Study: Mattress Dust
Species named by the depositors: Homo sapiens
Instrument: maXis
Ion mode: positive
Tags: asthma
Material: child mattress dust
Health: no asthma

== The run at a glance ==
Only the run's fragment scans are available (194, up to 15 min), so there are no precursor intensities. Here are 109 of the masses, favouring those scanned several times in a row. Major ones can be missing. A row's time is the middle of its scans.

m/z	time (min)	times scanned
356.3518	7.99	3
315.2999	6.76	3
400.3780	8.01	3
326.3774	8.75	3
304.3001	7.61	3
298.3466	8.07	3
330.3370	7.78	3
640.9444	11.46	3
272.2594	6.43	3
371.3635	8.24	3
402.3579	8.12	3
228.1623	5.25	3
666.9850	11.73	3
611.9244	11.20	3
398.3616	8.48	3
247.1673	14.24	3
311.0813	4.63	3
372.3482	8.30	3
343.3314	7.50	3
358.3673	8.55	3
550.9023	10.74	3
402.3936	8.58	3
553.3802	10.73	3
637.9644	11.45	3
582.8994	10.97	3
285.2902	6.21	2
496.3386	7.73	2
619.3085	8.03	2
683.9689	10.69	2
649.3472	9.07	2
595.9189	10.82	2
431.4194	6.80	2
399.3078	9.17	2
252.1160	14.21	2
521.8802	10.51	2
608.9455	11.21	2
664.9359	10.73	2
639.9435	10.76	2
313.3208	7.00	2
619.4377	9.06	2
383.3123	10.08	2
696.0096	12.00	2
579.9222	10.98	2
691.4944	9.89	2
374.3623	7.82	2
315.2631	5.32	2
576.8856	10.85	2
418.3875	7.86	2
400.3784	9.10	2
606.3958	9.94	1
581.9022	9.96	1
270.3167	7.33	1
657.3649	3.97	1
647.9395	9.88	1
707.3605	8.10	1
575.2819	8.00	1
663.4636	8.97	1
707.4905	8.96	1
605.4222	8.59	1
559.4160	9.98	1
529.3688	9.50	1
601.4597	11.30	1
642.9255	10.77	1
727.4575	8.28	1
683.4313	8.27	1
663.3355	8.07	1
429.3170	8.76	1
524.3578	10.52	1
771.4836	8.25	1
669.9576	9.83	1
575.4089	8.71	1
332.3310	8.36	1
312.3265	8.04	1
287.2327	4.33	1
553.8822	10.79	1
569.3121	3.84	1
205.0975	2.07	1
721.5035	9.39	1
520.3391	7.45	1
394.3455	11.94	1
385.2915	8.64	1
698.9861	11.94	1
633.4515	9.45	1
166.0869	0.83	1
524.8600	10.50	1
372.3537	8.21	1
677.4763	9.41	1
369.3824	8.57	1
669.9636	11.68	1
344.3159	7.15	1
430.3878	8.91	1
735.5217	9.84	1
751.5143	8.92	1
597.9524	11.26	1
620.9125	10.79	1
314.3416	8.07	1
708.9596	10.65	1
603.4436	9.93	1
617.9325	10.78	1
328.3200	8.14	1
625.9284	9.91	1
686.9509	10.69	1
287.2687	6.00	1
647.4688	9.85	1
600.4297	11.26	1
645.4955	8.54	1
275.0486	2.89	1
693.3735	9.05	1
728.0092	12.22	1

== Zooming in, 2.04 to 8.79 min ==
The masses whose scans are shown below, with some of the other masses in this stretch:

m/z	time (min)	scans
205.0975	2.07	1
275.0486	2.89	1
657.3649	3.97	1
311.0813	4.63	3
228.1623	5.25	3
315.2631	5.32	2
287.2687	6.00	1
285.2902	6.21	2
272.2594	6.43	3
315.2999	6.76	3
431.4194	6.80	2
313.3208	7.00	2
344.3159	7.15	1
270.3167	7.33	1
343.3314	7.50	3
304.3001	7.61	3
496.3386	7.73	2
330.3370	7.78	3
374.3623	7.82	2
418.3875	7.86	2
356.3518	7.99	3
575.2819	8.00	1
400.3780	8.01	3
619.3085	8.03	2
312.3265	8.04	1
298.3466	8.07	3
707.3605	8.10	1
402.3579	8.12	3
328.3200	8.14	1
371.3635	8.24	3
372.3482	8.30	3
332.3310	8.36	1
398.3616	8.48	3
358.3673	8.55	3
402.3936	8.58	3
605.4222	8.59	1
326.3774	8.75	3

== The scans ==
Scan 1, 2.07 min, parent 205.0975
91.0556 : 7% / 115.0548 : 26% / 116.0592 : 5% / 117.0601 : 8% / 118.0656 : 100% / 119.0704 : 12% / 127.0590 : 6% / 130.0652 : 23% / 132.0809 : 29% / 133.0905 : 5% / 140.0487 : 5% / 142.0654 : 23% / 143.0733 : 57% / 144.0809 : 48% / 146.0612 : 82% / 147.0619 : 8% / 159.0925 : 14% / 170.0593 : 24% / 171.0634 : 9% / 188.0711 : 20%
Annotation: Level 2: Tryptophan | C11H12N2O2 | [M+H]+ | NC(Cc1c[nH]c2ccccc12)C(=O)O Isomers are not excluded.
Annotated peaks: 91.0556 C7H7+ (loss of C4H6N2O2); 115.0548 C9H7+ (loss of C2H6N2O2); 118.0656 C8H8N+ (loss of C3H5NO2); 130.0652 C9H8N+ indolylmethyl (quinolinium); 132.0809 C9H10N+ (loss of C2H3NO2); 142.0654 C10H8N+ (loss of CH5NO2); 144.0809 C10H10N+ (loss of CH3NO2); 146.0612 C9H8NO+ (loss of C2H5NO); 159.0925 C10H11N2+ tryptophan immonium; 170.0593 C11H8NO+ (loss of H2O + NH3); 188.0711 C11H10NO2+ (loss of NH3)

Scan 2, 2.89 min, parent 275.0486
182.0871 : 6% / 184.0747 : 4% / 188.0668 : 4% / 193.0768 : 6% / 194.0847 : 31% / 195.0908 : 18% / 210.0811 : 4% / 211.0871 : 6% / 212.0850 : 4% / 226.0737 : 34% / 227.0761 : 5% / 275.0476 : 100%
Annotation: [M+H]+, C13H10N2O3S, OS(=O)(=O)c1ccc2[nH]c(-c3ccccc3)nc2c1, Ensulizole [level 2] A positional isomer or stereoisomer could give the same spectrum.
Annotated peaks: 193.0768 C13H9N2+ (loss of H2O3S); 195.0908 C13H11N2+ (loss of SO3); 211.0871 C13H11N2O+ (loss of O2S); 275.0476 precursor

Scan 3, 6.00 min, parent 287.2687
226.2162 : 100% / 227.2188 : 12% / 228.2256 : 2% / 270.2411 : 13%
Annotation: C16H35N2O2+; most likely C16H34N2O2 as [M+H]+. No structure assigned. Estimated probability 0.99.
Annotated peaks: 226.2162 C14H28NO+ (loss of C2H7NO); 270.2411 C16H32NO2+ (loss of NH3)
Possible structures for C16H34N2O2 [M+H]+ (probability): N-[2-(2-hydroxyethylamino)ethyl]dodecanamide, CCCCCCCCCCCC(=O)NCCNCCO 47%; N-(2-aminoethyl)-N-(2-hydroxyethyl)dodecanamide, CCCCCCCCCCCC(=O)N(CCN)CCO 5%; none of these 48%

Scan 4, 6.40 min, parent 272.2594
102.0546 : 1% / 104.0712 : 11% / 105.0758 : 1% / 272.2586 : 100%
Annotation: Composition C16H34NO2+; not identified further. Estimated probability 1.00.
Annotated peaks: 102.0546 C4H8NO2+ (loss of C12H26); 104.0712 C4H10NO2+ (loss of C12H24); 272.2586 precursor

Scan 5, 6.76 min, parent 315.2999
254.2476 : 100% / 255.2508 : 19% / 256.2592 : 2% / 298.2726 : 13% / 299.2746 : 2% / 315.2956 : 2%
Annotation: C18H39N2O2+; most likely C18H38N2O2 as [M+H]+. No structure assigned. Estimated probability 0.99.
Annotated peaks: 254.2476 C16H32NO+ (loss of C2H7NO); 298.2726 C18H36NO2+ (loss of NH3)

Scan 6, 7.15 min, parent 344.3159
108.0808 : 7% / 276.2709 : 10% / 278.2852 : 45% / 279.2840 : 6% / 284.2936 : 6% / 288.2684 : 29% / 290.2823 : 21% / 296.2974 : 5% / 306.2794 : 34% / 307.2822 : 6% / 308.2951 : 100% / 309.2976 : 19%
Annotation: C20H42NO3+; most likely C20H41NO3 as [M+H]+. No structure assigned. Estimated probability 0.99.
Annotated peaks: 108.0808 C7H10N+; 276.2709 C19H34N+; 278.2852 C19H36N+; 284.2936 C18H38NO+ (loss of C2H4O2); 290.2823 C20H36N+ (loss of 3 H2O); 296.2974 C19H38NO+ (loss of CH4O2); 308.2951 C20H38NO+ (loss of 2 H2O)

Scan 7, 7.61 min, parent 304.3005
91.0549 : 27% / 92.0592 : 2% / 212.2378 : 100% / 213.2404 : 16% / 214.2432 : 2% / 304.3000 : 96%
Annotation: [M]+ of C21H38N: Benzododecinium, CCCCCCCCCCCC[N+](C)(C)Cc1ccccc1, or an isomer much like it. Estimated probability 0.97.
Annotated peaks: 91.0549 C7H7+; 212.2378 C14H30N+ (loss of C7H8); 304.3000 precursor

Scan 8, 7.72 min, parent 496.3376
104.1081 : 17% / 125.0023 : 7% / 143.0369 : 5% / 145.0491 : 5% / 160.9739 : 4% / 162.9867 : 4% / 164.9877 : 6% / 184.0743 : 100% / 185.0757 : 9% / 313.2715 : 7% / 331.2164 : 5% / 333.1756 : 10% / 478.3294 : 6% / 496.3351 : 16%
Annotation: LPC 16:0, C24H50NO7P, [M+H]+; lysophosphatidylcholine by its class-specific fragments.
Annotated peaks: 104.1081 C5H14NO+; 145.0491 C6H9O4+; 313.2715 C19H37O3+ (loss of C5H14NO4P); 478.3294 C24H49NO6P+ (loss of H2O); 496.3351 precursor

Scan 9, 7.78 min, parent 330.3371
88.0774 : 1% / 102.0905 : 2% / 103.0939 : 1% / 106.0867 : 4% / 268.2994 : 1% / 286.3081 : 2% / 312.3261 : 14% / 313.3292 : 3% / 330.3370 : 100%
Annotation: Composition C20H44NO2+; not identified further. Estimated probability 1.00. Class: Fatty Acyls.
Annotated peaks: 268.2994 C18H38N+ (loss of C2H6O2); 286.3081 C18H40NO+ (loss of C2H4O); 312.3261 C20H42NO+ (loss of H2O); 330.3370 precursor

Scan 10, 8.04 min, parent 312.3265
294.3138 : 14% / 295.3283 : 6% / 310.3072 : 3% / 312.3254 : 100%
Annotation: Composition C20H42NO+; not identified further. Possibly formed in the source. Estimated probability 0.99.
Annotated peaks: 294.3138 C20H40N+ (loss of H2O); 312.3254 precursor

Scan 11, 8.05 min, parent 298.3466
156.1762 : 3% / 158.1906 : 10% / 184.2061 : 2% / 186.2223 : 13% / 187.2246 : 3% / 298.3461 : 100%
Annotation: Composition C20H44N+; not identified further. Estimated probability 1.00.
Annotated peaks: 156.1762 C10H22N+ (loss of C10H22); 158.1906 C10H24N+ (loss of C10H20); 184.2061 C12H26N+ (loss of C8H18); 186.2223 C12H28N+ (loss of C8H16); 298.3461 precursor

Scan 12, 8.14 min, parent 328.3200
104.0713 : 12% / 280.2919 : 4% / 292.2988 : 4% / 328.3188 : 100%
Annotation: Composition C20H42NO2+; not identified further. Estimated probability 0.92.
Annotated peaks: 104.0713 C4H10NO2+; 292.2988 C20H38N+ (loss of 2 H2O); 328.3188 precursor

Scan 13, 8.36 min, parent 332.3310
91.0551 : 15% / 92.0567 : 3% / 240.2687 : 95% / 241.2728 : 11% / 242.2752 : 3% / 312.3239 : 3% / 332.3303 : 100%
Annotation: [M]+ of C23H42N: Benzyl-dimethyl-tetradecylammonium, CCCCCCCCCCCCCC[N+](C)(C)Cc1ccccc1, or an isomer much like it. Estimated probability 0.97.
Annotated peaks: 91.0551 C7H7+; 240.2687 C16H34N+ (loss of C7H8); 332.3303 precursor

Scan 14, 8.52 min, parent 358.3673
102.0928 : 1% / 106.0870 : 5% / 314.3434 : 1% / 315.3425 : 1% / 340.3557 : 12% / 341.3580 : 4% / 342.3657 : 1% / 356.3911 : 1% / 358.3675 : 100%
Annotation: Composition C22H48NO2+; not identified further. Estimated probability 1.00.
Annotated peaks: 314.3434 C20H44NO+ (loss of C2H4O); 340.3557 C22H46NO+ (loss of H2O); 358.3675 precursor

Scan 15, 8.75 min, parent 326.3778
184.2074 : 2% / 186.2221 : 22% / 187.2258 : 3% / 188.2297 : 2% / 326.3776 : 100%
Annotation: [M]+ of C22H48N: Didecyl-dimethylammonium, CCCCCCCCCC[N+](C)(C)CCCCCCCCCC, or an isomer much like it. Estimated probability 0.96.
Annotated peaks: 184.2074 C12H26N+ (loss of C10H22); 186.2221 C12H28N+ (loss of C10H20); 326.3776 precursor

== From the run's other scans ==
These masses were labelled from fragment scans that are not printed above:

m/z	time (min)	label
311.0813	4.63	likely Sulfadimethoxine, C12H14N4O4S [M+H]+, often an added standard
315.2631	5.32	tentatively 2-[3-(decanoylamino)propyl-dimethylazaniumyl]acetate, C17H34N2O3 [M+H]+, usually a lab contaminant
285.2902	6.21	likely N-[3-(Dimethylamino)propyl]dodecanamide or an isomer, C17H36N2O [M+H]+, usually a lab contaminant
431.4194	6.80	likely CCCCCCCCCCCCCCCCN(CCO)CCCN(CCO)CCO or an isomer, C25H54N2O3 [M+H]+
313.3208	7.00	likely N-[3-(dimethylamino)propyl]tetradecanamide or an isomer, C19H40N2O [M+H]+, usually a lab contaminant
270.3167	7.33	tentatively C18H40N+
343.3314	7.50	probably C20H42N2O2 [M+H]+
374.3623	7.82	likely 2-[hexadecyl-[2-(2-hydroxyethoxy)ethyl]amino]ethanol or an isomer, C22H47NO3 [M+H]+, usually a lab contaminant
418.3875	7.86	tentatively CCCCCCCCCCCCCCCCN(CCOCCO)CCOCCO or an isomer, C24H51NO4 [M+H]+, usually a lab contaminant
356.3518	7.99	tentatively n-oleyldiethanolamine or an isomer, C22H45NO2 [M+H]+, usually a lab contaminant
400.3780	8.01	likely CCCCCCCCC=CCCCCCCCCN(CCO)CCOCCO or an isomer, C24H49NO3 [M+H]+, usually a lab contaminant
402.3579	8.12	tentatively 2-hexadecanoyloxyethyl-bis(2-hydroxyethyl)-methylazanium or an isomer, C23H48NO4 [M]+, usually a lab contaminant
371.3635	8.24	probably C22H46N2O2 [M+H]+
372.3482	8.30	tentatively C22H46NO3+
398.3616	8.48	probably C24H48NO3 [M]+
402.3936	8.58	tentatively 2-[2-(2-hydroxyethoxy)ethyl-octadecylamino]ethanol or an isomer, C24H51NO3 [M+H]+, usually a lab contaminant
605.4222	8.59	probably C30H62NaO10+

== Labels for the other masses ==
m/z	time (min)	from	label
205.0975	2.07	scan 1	putatively Tryptophan, C11H12N2O2 [M+H]+
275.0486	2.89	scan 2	putatively Ensulizole, C13H10N2O3S [M+H]+, usually a lab contaminant
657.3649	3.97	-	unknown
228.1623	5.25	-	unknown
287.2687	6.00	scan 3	probably C16H34N2O2 [M+H]+
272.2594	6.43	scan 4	C16H34NO2+
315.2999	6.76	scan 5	probably C18H38N2O2 [M+H]+
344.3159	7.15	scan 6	probably C20H41NO3 [M+H]+
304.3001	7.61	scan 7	Benzododecinium or an isomer, C21H38N [M]+, usually a lab contaminant
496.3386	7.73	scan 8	LPC 16:0, C24H50NO7P [M+H]+
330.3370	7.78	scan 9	C20H44NO2+
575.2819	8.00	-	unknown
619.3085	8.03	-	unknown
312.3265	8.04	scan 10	C20H42NO+
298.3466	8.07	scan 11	C20H44N+
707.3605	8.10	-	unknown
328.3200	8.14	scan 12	C20H42NO2+
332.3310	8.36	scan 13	Benzyl-dimethyl-tetradecylammonium or an isomer, C23H42N [M]+, usually a lab contaminant
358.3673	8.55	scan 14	C22H48NO2+
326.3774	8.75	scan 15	Didecyl-dimethylammonium or an isomer, C22H48N [M]+, usually a lab contaminant